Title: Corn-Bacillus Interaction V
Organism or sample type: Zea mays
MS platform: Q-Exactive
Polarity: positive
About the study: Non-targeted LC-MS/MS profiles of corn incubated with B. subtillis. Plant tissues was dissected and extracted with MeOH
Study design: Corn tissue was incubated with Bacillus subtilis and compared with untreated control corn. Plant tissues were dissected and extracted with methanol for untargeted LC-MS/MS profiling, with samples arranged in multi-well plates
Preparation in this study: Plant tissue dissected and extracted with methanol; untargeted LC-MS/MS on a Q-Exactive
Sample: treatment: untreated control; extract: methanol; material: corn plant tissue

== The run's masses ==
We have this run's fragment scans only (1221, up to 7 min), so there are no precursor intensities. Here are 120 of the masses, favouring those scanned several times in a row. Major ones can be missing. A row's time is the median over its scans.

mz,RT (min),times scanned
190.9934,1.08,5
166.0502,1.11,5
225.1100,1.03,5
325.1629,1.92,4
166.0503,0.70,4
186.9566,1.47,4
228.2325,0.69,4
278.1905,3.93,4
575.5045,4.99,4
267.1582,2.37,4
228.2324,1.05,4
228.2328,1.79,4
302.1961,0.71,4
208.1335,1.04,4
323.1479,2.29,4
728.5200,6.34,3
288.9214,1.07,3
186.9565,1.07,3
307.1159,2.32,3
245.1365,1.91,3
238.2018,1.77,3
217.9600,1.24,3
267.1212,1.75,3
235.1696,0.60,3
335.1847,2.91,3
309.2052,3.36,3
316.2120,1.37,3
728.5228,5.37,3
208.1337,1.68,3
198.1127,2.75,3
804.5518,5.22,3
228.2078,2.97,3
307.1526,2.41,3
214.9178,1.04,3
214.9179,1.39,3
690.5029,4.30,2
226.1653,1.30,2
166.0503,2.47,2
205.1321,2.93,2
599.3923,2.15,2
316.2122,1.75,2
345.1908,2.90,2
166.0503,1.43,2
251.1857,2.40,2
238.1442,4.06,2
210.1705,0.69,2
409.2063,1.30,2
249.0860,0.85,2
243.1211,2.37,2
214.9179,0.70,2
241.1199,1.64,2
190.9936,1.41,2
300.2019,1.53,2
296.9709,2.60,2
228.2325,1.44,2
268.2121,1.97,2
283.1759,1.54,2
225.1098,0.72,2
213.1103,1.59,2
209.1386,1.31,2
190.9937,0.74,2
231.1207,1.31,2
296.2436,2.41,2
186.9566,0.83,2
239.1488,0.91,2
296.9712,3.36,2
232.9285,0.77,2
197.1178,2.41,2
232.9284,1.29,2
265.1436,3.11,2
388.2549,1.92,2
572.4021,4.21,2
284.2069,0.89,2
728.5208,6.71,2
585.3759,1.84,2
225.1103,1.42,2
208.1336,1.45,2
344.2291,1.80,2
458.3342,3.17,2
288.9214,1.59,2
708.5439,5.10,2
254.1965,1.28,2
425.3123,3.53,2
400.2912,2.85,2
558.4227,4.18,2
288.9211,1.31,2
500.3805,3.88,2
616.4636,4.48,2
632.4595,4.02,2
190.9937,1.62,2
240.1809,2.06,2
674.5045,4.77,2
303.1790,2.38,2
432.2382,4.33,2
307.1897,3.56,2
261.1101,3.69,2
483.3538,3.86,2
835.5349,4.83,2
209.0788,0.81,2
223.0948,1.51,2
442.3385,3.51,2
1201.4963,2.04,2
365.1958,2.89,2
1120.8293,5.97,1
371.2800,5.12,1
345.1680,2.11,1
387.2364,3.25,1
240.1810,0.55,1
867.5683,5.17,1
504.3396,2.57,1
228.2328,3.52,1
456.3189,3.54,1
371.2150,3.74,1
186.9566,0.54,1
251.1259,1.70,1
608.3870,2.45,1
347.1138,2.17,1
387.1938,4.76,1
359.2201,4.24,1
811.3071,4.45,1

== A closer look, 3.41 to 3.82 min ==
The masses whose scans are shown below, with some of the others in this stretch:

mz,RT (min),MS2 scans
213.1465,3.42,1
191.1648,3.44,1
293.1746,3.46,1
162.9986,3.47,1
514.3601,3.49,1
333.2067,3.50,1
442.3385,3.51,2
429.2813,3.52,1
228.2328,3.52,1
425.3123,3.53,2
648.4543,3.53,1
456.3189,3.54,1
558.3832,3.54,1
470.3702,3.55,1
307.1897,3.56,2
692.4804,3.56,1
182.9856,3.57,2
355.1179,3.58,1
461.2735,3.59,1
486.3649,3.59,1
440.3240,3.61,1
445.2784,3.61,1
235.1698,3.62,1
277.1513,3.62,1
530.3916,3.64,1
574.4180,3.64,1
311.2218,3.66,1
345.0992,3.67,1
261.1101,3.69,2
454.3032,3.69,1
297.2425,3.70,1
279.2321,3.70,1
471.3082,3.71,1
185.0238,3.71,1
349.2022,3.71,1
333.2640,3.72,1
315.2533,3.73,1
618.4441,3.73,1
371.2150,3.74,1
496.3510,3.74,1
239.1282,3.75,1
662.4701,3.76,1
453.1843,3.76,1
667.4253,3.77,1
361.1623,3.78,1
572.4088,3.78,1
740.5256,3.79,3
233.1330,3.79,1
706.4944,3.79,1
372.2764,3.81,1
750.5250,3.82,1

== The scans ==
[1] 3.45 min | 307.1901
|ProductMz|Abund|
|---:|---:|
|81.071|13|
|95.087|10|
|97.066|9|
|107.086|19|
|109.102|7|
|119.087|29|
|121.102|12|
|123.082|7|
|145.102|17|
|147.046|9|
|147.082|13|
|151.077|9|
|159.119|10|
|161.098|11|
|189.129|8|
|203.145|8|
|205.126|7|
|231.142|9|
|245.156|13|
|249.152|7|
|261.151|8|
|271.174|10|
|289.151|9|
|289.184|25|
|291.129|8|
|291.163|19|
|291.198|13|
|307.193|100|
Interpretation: Best ion formula, uncertain: C18H27O4+. (p = 0.82).
Peak assignments:
  m/z 307.193 precursor
  m/z 261.151 C16H21O3+ loss of C2H6O
  m/z 203.145 C14H19O+
  m/z 189.129 C13H17O+
  m/z 151.077 C9H11O2+
  m/z 145.102 C11H13+
  m/z 123.082 C8H11O+
  m/z 121.102 C9H13+
  m/z 119.087 C9H11+
  m/z 109.102 C8H13+
  m/z 107.086 C8H11+
  m/z 97.066 C6H9O+
  m/z 95.087 C7H11+
  m/z 81.071 C6H9+

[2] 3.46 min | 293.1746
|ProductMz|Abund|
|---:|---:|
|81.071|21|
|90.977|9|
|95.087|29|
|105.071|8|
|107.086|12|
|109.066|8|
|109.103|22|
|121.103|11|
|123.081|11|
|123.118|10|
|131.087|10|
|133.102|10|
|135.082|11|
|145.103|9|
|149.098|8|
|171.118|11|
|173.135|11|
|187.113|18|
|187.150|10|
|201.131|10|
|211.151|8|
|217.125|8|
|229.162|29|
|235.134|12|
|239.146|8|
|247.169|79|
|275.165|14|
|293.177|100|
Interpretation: Likely formula C17H24O4 ([M+H]+, ion C17H25O4+). (p = 0.84).
Peak assignments:
  m/z 293.177 precursor
  m/z 275.165 C17H23O3+ loss of H2O
  m/z 247.169 C16H23O2+ loss of CH2O2
  m/z 235.134 C14H19O3+ loss of C3H6O
  m/z 187.113 C13H15O+
  m/z 171.118 C13H15+
  m/z 133.102 C10H13+
  m/z 131.087 C10H11+
  m/z 123.118 C9H15+
  m/z 123.081 C8H11O+
  m/z 121.103 C9H13+
  m/z 109.103 C8H13+
  m/z 109.066 C7H9O+
  m/z 107.086 C8H11+
  m/z 105.071 C8H9+
  m/z 95.087 C7H11+
  m/z 81.071 C6H9+

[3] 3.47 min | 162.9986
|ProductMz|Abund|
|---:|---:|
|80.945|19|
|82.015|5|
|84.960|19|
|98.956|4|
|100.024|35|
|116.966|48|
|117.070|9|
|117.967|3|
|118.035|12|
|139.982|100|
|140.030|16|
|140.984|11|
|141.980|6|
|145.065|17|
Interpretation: Reads as inorganic or metal-containing ion. This scan alone may not settle the call. (p = 0.78)

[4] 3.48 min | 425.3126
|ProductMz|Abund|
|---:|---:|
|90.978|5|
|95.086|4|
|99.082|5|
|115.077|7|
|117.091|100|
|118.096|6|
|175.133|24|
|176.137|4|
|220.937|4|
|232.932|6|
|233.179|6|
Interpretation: [M+H]+ of C21H44O8; best candidate, uncertain: PPG (7), CC(O)COC(C)COC(C)COC(C)COC(C)COC(C)COC(C)CO. (p = 0.67). Class: Organooxygen compounds.
Possible structures for C21H44O8 [M+H]+ (probability):
  PPG (7), CC(O)COC(C)COC(C)COC(C)COC(C)COC(C)COC(C)CO, p=0.67
  CC(O)COCC(C)OCC(C)OCC(C)OCC(C)OCC(C)OCC(C)O, p=0.07
  OCCCOCCCOCCCOCCCOCCCOCCCOCCCO, p=0.06
  none of these, p=0.20
Peak assignments:
  m/z 175.133 C9H19O3+
  m/z 117.091 C6H13O2+
  m/z 115.077 C6H11O2+
  m/z 99.082 C6H11O+
  m/z 95.086 C7H11+

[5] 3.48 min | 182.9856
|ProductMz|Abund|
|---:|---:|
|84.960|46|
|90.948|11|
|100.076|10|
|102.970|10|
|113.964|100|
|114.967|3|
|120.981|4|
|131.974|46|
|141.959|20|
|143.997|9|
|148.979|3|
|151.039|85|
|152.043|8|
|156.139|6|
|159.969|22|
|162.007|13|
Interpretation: Reads as inorganic or metal-containing ion. (p = 0.80)

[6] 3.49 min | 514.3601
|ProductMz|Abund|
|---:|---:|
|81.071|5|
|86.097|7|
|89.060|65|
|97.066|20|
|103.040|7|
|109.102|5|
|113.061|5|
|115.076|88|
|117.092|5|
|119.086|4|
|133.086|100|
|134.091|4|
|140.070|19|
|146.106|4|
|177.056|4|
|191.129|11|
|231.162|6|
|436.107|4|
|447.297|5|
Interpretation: Fragments with one fitting formula: 97.066 C6H9O+, 89.060 C4H9O2+, 86.097 C5H12N+. Often a marker: 89.060 (polyethylene glycol unit); isomers are possible. Ranked ion formulas (unconfirmed): C24H52NO10+ 0.31. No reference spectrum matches.

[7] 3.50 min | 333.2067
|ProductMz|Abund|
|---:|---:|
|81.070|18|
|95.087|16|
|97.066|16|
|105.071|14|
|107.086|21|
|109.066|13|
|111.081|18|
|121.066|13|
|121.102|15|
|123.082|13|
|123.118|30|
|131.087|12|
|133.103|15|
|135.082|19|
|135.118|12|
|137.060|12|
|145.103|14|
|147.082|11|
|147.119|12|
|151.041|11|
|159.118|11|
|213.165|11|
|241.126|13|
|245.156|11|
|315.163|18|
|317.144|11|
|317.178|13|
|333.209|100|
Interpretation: Likely formula C20H28O4 ([M+H]+, ion C20H29O4+). (p = 0.84).
Peak assignments:
  m/z 333.209 precursor
  m/z 317.178 C19H25O4+ loss of CH4
  m/z 213.165 C16H21+
  m/z 159.118 C12H15+
  m/z 147.082 C10H11O+
  m/z 137.060 C8H9O2+
  m/z 135.118 C10H15+
  m/z 135.082 C9H11O+
  m/z 133.103 C10H13+
  m/z 131.087 C10H11+
  m/z 123.118 C9H15+
  m/z 123.082 C8H11O+
  m/z 121.102 C9H13+
  m/z 121.066 C8H9O+
  m/z 111.081 C7H11O+
  m/z 109.066 C7H9O+
  m/z 107.086 C8H11+
  m/z 105.071 C8H9+
  m/z 97.066 C6H9O+
  m/z 95.087 C7H11+
  m/z 81.070 C6H9+

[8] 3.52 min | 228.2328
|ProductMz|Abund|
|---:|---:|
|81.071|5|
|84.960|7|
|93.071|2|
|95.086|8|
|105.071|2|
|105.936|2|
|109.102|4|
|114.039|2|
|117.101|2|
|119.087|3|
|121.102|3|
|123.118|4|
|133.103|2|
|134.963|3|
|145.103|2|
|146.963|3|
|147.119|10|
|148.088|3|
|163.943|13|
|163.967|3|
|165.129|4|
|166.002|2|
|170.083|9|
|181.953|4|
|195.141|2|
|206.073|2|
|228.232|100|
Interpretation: Best ion formula, uncertain: C14H30NO+.

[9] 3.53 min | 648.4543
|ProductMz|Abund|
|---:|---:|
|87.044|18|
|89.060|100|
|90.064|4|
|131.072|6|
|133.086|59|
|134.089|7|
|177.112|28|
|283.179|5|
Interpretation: Likely formula C30H62O13 ([M+NH4]+, ion C30H66NO13+). (p = 0.78). Class: Organooxygen compounds.
Possible structures for C30H62O13 [M+NH4]+ (probability):
  CC(CO)OCC(C)OCC(C)OCC(C)OCC(C)OCC(C)OCCOCCOCCOCCOCCOCCO (in silico), p=0.10
  CCCCCCOCCOCCOCCOCCOCCOCCOCCOCCOCCOCCOCCOCCO, p=0.03
  none of these, p=0.87
Peak assignments:
  m/z 177.112 C8H17O4+
  m/z 133.086 C6H13O3+
  m/z 131.072 C6H11O3+
  m/z 89.060 C4H9O2+
  m/z 87.044 C4H7O2+

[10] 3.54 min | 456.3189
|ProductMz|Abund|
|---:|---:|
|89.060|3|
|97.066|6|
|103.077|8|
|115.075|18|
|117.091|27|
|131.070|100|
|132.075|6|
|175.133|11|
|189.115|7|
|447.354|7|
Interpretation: Likely formula C21H42O9 ([M+NH4]+, ion C21H46NO9+). (p = 0.96). Class: Organooxygen compounds.
Possible structures for C21H42O9 [M+NH4]+ (probability):
  CC(O)COC(C)COC(C)COC(C)COC(C)COC(C)COC(C)C(=O)O (in silico), p=0.19
  CC(O)COC(C)COC(C)COC(C)COC(C)COC(C)COCCC(=O)O, p=0.08
  none of these, p=0.73
Peak assignments:
  m/z 175.133 C9H19O3+
  m/z 131.070 C6H11O3+
  m/z 117.091 C6H13O2+
  m/z 115.075 C6H11O2+
  m/z 103.077 C5H11O2+
  m/z 97.066 C6H9O+

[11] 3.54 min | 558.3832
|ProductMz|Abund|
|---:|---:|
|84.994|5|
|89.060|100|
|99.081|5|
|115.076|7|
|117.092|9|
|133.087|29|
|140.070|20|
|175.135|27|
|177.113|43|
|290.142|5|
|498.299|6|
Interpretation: Fragments with one fitting formula: 117.092 C6H13O2+, 115.076 C6H11O2+, 89.060 C4H9O2+. Often a marker: 89.060 (polyethylene glycol unit); isomers are possible. No formula scored well. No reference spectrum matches.

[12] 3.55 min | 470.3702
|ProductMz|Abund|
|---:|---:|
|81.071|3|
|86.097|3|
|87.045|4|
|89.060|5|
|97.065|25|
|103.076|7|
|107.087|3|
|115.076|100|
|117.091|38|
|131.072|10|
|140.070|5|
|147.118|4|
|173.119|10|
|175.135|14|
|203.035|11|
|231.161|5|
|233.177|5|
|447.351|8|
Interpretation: Likely formula C23H48O8 ([M+NH4]+, ion C23H52NO8+). This scan alone may not settle the call. (p = 0.74).
Possible structures for C23H48O8 [M+NH4]+ (probability):
  CCOCC(C)OCC(C)OCC(C)OCC(C)OCC(C)OCC(C)OCC(C)O, p=0.26
  CCOC(C)COC(C)COC(C)COC(C)COC(C)COC(C)COC(C)CO, p=0.07
  COCC(C)OCC(C)OCC(C)OCC(C)OCC(C)OCC(C)OCC(C)OC, p=0.03
  none of these, p=0.64
Peak assignments:
  m/z 233.177 C12H25O4+
  m/z 117.091 C6H13O2+
  m/z 115.076 C6H11O2+
  m/z 103.076 C5H11O2+
  m/z 97.065 C6H9O+
  m/z 89.060 C4H9O2+

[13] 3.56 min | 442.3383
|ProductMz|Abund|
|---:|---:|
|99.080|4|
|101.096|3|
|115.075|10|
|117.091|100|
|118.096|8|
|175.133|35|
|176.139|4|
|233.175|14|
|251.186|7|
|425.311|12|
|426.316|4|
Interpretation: Comes out with scan 4, and the two masses fit one molecule, C21H44O8, as [M+H]+ there and [M+NH4]+ here. Likely PPG (7), CC(O)COC(C)COC(C)COC(C)COC(C)COC(C)COC(C)CO (C21H44O8, [M+NH4]+). (p = 0.76). Class: Organooxygen compounds.
Possible structures for C21H44O8 [M+NH4]+ (probability):
  PPG (7), CC(O)COC(C)COC(C)COC(C)COC(C)COC(C)COC(C)CO, p=0.76
  CC(O)COCC(C)OCC(C)OCC(C)OCC(C)OCC(C)OCC(C)O, p=0.04
  none of these, p=0.20
Peak assignments:
  m/z 425.311 C21H45O8+ loss of NH3
  m/z 251.186 C12H27O5+
  m/z 233.175 C12H25O4+
  m/z 175.133 C9H19O3+
  m/z 117.091 C6H13O2+
  m/z 115.075 C6H11O2+

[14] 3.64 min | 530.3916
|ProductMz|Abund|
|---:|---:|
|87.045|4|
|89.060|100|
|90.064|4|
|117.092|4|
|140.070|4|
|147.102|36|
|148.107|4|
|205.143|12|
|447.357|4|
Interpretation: Likely formula C25H52O10 ([M+NH4]+, ion C25H56NO10+). (p = 0.93).
Possible structures for C25H52O10 [M+NH4]+ (probability):
  CC(CO)OCC(C)OCC(C)OCC(C)OCC(C)OCC(C)OCC(C)OCCOCCO (in silico), p=0.08
  COCC(O)COC(C)COC(C)COC(C)COC(C)COC(C)COC(C)COC(C)CO, p=0.03
  none of these, p=0.89
Peak assignments:
  m/z 205.143 C10H21O4+
  m/z 147.102 C7H15O3+
  m/z 117.092 C6H13O2+
  m/z 89.060 C4H9O2+
  m/z 87.045 C4H7O2+

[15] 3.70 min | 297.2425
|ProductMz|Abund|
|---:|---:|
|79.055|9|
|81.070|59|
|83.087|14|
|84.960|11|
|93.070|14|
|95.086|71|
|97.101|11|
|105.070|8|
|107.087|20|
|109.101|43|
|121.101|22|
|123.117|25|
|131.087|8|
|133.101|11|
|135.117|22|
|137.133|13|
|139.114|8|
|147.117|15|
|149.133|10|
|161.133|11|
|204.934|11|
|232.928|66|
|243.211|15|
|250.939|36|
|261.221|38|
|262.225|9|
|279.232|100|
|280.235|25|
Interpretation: The ion is C18H33O3+. (p = 1.00).
Peak assignments:
  m/z 279.232 C18H31O2+ loss of H2O
  m/z 261.221 C18H29O+ loss of 2 H2O
  m/z 243.211 C18H27+ loss of 3 H2O
  m/z 161.133 C12H17+
  m/z 149.133 C11H17+
  m/z 147.117 C11H15+
  m/z 137.133 C10H17+
  m/z 135.117 C10H15+
  m/z 133.101 C10H13+
  m/z 123.117 C9H15+
  m/z 121.101 C9H13+
  m/z 109.101 C8H13+
  m/z 107.087 C8H11+
  m/z 105.070 C8H9+
  m/z 97.101 C7H13+
  m/z 95.086 C7H11+
  m/z 93.070 C7H9+
  m/z 83.087 C6H11+
  m/z 81.070 C6H9+
  m/z 79.055 C6H7+

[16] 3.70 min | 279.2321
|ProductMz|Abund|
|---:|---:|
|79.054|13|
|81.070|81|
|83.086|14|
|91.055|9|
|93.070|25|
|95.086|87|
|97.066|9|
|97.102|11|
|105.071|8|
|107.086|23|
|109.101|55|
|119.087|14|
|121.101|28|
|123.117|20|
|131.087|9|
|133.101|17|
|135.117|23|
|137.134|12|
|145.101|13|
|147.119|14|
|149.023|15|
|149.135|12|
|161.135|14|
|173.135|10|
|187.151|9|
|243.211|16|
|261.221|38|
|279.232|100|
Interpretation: The ion is C18H31O2+. (p = 1.00). Class: Fatty Acyls. May be an in-source fragment.
Peak assignments:
  m/z 279.232 precursor
  m/z 261.221 C18H29O+ loss of H2O
  m/z 243.211 C18H27+ loss of 2 H2O
  m/z 145.101 C11H13+
  m/z 135.117 C10H15+
  m/z 133.101 C10H13+
  m/z 123.117 C9H15+
  m/z 121.101 C9H13+
  m/z 119.087 C9H11+
  m/z 109.101 C8H13+
  m/z 107.086 C8H11+
  m/z 105.071 C8H9+
  m/z 97.102 C7H13+
  m/z 97.066 C6H9O+
  m/z 95.086 C7H11+
  m/z 93.070 C7H9+
  m/z 91.055 C7H7+
  m/z 83.086 C6H11+
  m/z 81.070 C6H9+
  m/z 79.054 C6H7+

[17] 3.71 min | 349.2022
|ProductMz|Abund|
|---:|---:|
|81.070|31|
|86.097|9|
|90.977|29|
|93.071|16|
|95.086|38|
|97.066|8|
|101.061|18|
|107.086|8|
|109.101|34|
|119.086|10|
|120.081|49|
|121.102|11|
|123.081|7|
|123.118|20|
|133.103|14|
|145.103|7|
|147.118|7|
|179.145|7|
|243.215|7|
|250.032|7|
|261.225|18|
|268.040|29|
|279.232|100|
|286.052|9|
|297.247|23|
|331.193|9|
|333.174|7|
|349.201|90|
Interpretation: Fragments with one fitting formula: 147.118 C11H15+, 123.081 C8H11O+, 121.102 C9H13+, 120.081 C8H10N+, 119.086 C9H11+, 109.101 C8H13+, 107.086 C8H11+, 101.061 C5H9O2+, 97.066 C6H9O+, 95.086 C7H11+, 93.071 C7H9+, 86.097 C5H12N+, 81.070 C6H9+. Often a marker: 120.081 (phenylalanine immonium); isomers are possible. No formula scored well. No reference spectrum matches.

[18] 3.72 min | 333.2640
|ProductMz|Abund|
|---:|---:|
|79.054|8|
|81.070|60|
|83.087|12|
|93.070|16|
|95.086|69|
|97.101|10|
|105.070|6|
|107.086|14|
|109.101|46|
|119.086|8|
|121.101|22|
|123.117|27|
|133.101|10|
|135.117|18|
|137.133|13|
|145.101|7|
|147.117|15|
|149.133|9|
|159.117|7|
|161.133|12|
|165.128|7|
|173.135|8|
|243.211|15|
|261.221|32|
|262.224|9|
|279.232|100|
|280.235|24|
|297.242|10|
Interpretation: Likely formula C18H36O5 ([M+H]+, ion C18H37O5+). (p = 0.99). Class: Fatty Acyls.
Peak assignments:
  m/z 297.242 C18H33O3+ loss of 2 H2O
  m/z 279.232 C18H31O2+ loss of 3 H2O
  m/z 261.221 C18H29O+
  m/z 243.211 C18H27+
  m/z 165.128 C11H17O+
  m/z 161.133 C12H17+
  m/z 159.117 C12H15+
  m/z 149.133 C11H17+
  m/z 147.117 C11H15+
  m/z 145.101 C11H13+
  m/z 137.133 C10H17+
  m/z 135.117 C10H15+
  m/z 133.101 C10H13+
  m/z 123.117 C9H15+
  m/z 121.101 C9H13+
  m/z 119.086 C9H11+
  m/z 109.101 C8H13+
  m/z 107.086 C8H11+
  m/z 105.070 C8H9+
  m/z 97.101 C7H13+
  m/z 95.086 C7H11+
  m/z 93.070 C7H9+
  m/z 83.087 C6H11+
  m/z 81.070 C6H9+
  m/z 79.054 C6H7+

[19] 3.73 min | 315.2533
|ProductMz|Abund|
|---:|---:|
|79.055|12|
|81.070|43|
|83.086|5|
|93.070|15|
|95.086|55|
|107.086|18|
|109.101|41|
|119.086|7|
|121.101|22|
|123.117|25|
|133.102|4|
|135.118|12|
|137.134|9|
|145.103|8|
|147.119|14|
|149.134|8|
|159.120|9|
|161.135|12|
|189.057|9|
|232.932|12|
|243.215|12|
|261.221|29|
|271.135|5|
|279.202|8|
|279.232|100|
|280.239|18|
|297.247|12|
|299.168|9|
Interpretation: Elutes with scan 18, and the two masses fit one molecule, C18H36O5, as [M+H]+ there and [M+H-H2O]+ here. So this ion is probably C18H35O4+.
Possible structures for C18H34O4 [M+H]+ (probability):
  18-hydroxy-(9,10)-epoxy-octadecanoate, O=C(O)CCCCCCCC1OC1CCCCCCCCO, p=0.10
  none of these, p=0.90
Peak assignments:
  m/z 279.232 C18H31O2+ loss of 2 H2O
  m/z 261.221 C18H29O+ loss of 3 H2O
  m/z 145.103 C11H13+
  m/z 133.102 C10H13+
  m/z 123.117 C9H15+
  m/z 121.101 C9H13+
  m/z 119.086 C9H11+
  m/z 109.101 C8H13+
  m/z 107.086 C8H11+
  m/z 95.086 C7H11+
  m/z 93.070 C7H9+
  m/z 83.086 C6H11+
  m/z 81.070 C6H9+
  m/z 79.055 C6H7+

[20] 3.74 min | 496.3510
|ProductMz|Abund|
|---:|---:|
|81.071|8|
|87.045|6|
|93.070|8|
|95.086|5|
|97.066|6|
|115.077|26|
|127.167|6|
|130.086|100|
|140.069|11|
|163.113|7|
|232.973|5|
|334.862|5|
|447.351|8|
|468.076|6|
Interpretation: Fragments with one fitting formula: 115.077 C6H11O2+, 97.066 C6H9O+, 95.086 C7H11+, 93.070 C7H9+, 87.045 C4H7O2+, 81.071 C6H9+. No formula scored well. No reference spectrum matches.

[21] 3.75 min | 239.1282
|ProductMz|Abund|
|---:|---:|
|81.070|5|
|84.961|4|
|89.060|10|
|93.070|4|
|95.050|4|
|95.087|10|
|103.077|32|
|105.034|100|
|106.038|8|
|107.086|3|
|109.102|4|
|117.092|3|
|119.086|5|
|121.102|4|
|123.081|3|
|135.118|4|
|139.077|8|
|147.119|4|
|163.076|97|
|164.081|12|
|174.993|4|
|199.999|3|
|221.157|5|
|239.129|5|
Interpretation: Likely formula C13H18O4 ([M+H]+, ion C13H19O4+). (p = 0.94). Class: Benzene and substituted derivatives.
Possible structures for C13H18O4 [M+H]+ (probability):
  1-(2-hydroxypropoxy)propan-2-yl benzoate, CC(O)COCC(C)OC(=O)c1ccccc1, p=0.19
  1-(1-hydroxypropan-2-yloxy)propan-2-yl benzoate, CC(CO)OCC(C)OC(=O)c1ccccc1, p=0.09
  2-(2-hydroxypropoxy)propyl benzoate, CC(O)COC(C)COC(=O)c1ccccc1, p=0.08
  3-(3-hydroxypropoxy)propyl benzoate, O=C(OCCCOCCCO)c1ccccc1, p=0.06
  2-(1-hydroxypropan-2-yloxy)propyl benzoate, CC(CO)OC(C)COC(=O)c1ccccc1, p=0.04
  none of these, p=0.54
Peak assignments:
  m/z 239.129 precursor
  m/z 163.076 C10H11O2+ loss of C3H8O2
  m/z 139.077 C8H11O2+
  m/z 119.086 C9H11+
  m/z 109.102 C8H13+
  m/z 105.034 C7H5O+
  m/z 103.077 C5H11O2+
  m/z 95.087 C7H11+
  m/z 95.050 C6H7O+
  m/z 93.070 C7H9+
  m/z 89.060 C4H9O2+
  m/z 81.070 C6H9+

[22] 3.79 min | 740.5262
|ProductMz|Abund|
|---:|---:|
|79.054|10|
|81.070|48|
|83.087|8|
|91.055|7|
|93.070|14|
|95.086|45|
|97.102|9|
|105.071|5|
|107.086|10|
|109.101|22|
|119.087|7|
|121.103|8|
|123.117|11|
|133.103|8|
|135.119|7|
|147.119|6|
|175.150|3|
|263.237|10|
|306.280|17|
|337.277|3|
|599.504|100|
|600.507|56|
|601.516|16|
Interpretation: phosphatidylethanolamine; PE 36:4; C41H74NO8P; [M+H]+.
Peak assignments:
  m/z 599.504 C39H67O4+
  m/z 306.280 C20H36NO+
  m/z 263.237 C18H31O+
  m/z 123.117 C9H15+
  m/z 121.103 C9H13+
  m/z 109.101 C8H13+
  m/z 107.086 C8H11+
  m/z 105.071 C8H9+
  m/z 97.102 C7H13+
  m/z 95.086 C7H11+
  m/z 93.070 C7H9+
  m/z 91.055 C7H7+
  m/z 83.087 C6H11+
  m/z 81.070 C6H9+
  m/z 79.054 C6H7+

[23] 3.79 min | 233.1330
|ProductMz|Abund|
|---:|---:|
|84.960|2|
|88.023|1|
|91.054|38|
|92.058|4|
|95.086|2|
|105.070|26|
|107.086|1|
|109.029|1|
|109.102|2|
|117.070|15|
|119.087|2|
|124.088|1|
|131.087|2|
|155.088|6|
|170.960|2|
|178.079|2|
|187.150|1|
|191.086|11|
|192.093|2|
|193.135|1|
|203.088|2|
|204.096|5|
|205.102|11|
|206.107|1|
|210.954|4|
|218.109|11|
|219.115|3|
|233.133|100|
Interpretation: The ion is C18H17+. (p = 1.00).
Peak assignments:
  m/z 233.133 precursor
  m/z 205.102 C16H13+ loss of C2H4
  m/z 191.086 C15H11+ loss of C3H6
  m/z 119.087 C9H11+
  m/z 117.070 C9H9+
  m/z 105.070 C8H9+
  m/z 91.054 C7H7+

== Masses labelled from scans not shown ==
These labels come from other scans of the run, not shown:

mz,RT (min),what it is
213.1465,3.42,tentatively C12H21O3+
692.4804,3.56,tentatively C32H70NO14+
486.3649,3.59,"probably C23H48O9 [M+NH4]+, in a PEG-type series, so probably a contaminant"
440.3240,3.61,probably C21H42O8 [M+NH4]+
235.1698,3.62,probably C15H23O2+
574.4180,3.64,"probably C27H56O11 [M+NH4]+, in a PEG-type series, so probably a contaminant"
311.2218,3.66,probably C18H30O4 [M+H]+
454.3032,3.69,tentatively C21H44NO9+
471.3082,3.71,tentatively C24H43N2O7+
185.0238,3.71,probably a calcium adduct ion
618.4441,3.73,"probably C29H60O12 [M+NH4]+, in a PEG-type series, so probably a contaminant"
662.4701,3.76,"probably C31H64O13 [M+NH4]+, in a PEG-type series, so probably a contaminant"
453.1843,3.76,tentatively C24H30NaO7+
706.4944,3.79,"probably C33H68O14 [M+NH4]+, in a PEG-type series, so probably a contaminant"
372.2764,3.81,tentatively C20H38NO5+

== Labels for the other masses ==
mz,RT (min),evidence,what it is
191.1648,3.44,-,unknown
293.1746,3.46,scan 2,probably C17H24O4 [M+H]+
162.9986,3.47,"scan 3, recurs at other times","probably an inorganic or metal-containing ion (perhaps background, or a peak's tail)"
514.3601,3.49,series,"likely an ethoxylated polymer, in a series with steps of C2H4O"
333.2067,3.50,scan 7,probably C20H28O4 [M+H]+
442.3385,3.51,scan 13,"likely PPG (7), C21H44O8 [M+NH4]+, usually a lab contaminant"
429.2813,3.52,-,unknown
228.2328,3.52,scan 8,tentatively C14H30NO+
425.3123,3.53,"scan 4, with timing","probably [M+H]+ of the molecule that gives 442.3385 (likely PPG (7)), usually a lab contaminant"
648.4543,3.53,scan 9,probably C30H62O13 [M+NH4]+
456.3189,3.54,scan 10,probably C21H42O9 [M+NH4]+
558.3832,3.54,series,"likely an ethoxylated polymer, in a series with steps of C2H4O"
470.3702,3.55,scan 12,probably C23H48O8 [M+NH4]+
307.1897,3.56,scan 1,tentatively C18H27O4+
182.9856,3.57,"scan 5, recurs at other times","probably an inorganic or metal-containing ion (perhaps background, or a peak's tail)"
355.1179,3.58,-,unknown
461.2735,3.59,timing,probably [M+Na]+ of the molecule that gives 456.3189 (C21H42O9)
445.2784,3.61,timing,probably [M+Na]+ of the molecule that gives 440.3240 (C21H42O8)
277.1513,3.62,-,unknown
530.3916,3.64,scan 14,"probably C25H52O10 [M+NH4]+, in a PEG-type series, so probably a contaminant"
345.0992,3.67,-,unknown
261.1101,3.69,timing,probably [M+Na]+ of the molecule that gives 239.1282 (C13H18O4)
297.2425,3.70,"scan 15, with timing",probably [M+H-2H2O]+ of the molecule that gives 333.2640 (C18H36O5)
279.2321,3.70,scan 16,C18H31O2+
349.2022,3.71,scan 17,unknown
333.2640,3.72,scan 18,probably C18H36O5 [M+H]+
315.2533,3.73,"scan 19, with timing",probably [M+H-H2O]+ of the molecule that gives 333.2640 (C18H36O5)
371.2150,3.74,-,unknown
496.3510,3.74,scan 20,unknown
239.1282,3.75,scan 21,probably C13H18O4 [M+H]+
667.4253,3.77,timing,"probably [M+Na]+ of the molecule that gives 662.4701 (C31H64O13), in a PEG-type series, so probably a contaminant"
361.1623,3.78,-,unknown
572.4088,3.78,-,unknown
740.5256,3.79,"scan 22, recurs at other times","PE 36:4, C41H74NO8P [M+H]+ (perhaps background, or a peak's tail)"
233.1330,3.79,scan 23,C18H17+
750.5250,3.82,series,"likely an ethoxylated polymer, in a series with steps of C2H4O"

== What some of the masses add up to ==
- At 3.51 min, 2 masses probably come from one molecule, likely PPG (7) (C21H44O8), usually a lab contaminant: 442.3385 [M+NH4]+ and 425.3123 [M+H]+.
- At 3.54 min, 2 masses probably come from one molecule, C21H42O9: 456.3189 [M+NH4]+ and 461.2735 [M+Na]+.
- At 3.61 min, 2 masses probably come from one molecule, C21H42O8: 440.3240 [M+NH4]+ and 445.2784 [M+Na]+.
- At 3.72 min, 3 masses probably come from one molecule, C18H36O5: 333.2640 [M+H]+, 315.2533 [M+H-H2O]+ and 297.2425 [M+H-2H2O]+.
- At 3.75 min, 2 masses probably come from one molecule, C13H18O4: 239.1282 [M+H]+ and 261.1101 [M+Na]+.
- At 3.76 min, 2 masses probably come from one molecule, C31H64O13, in a PEG-type series, so probably a contaminant: 662.4701 [M+NH4]+ and 667.4253 [M+Na]+.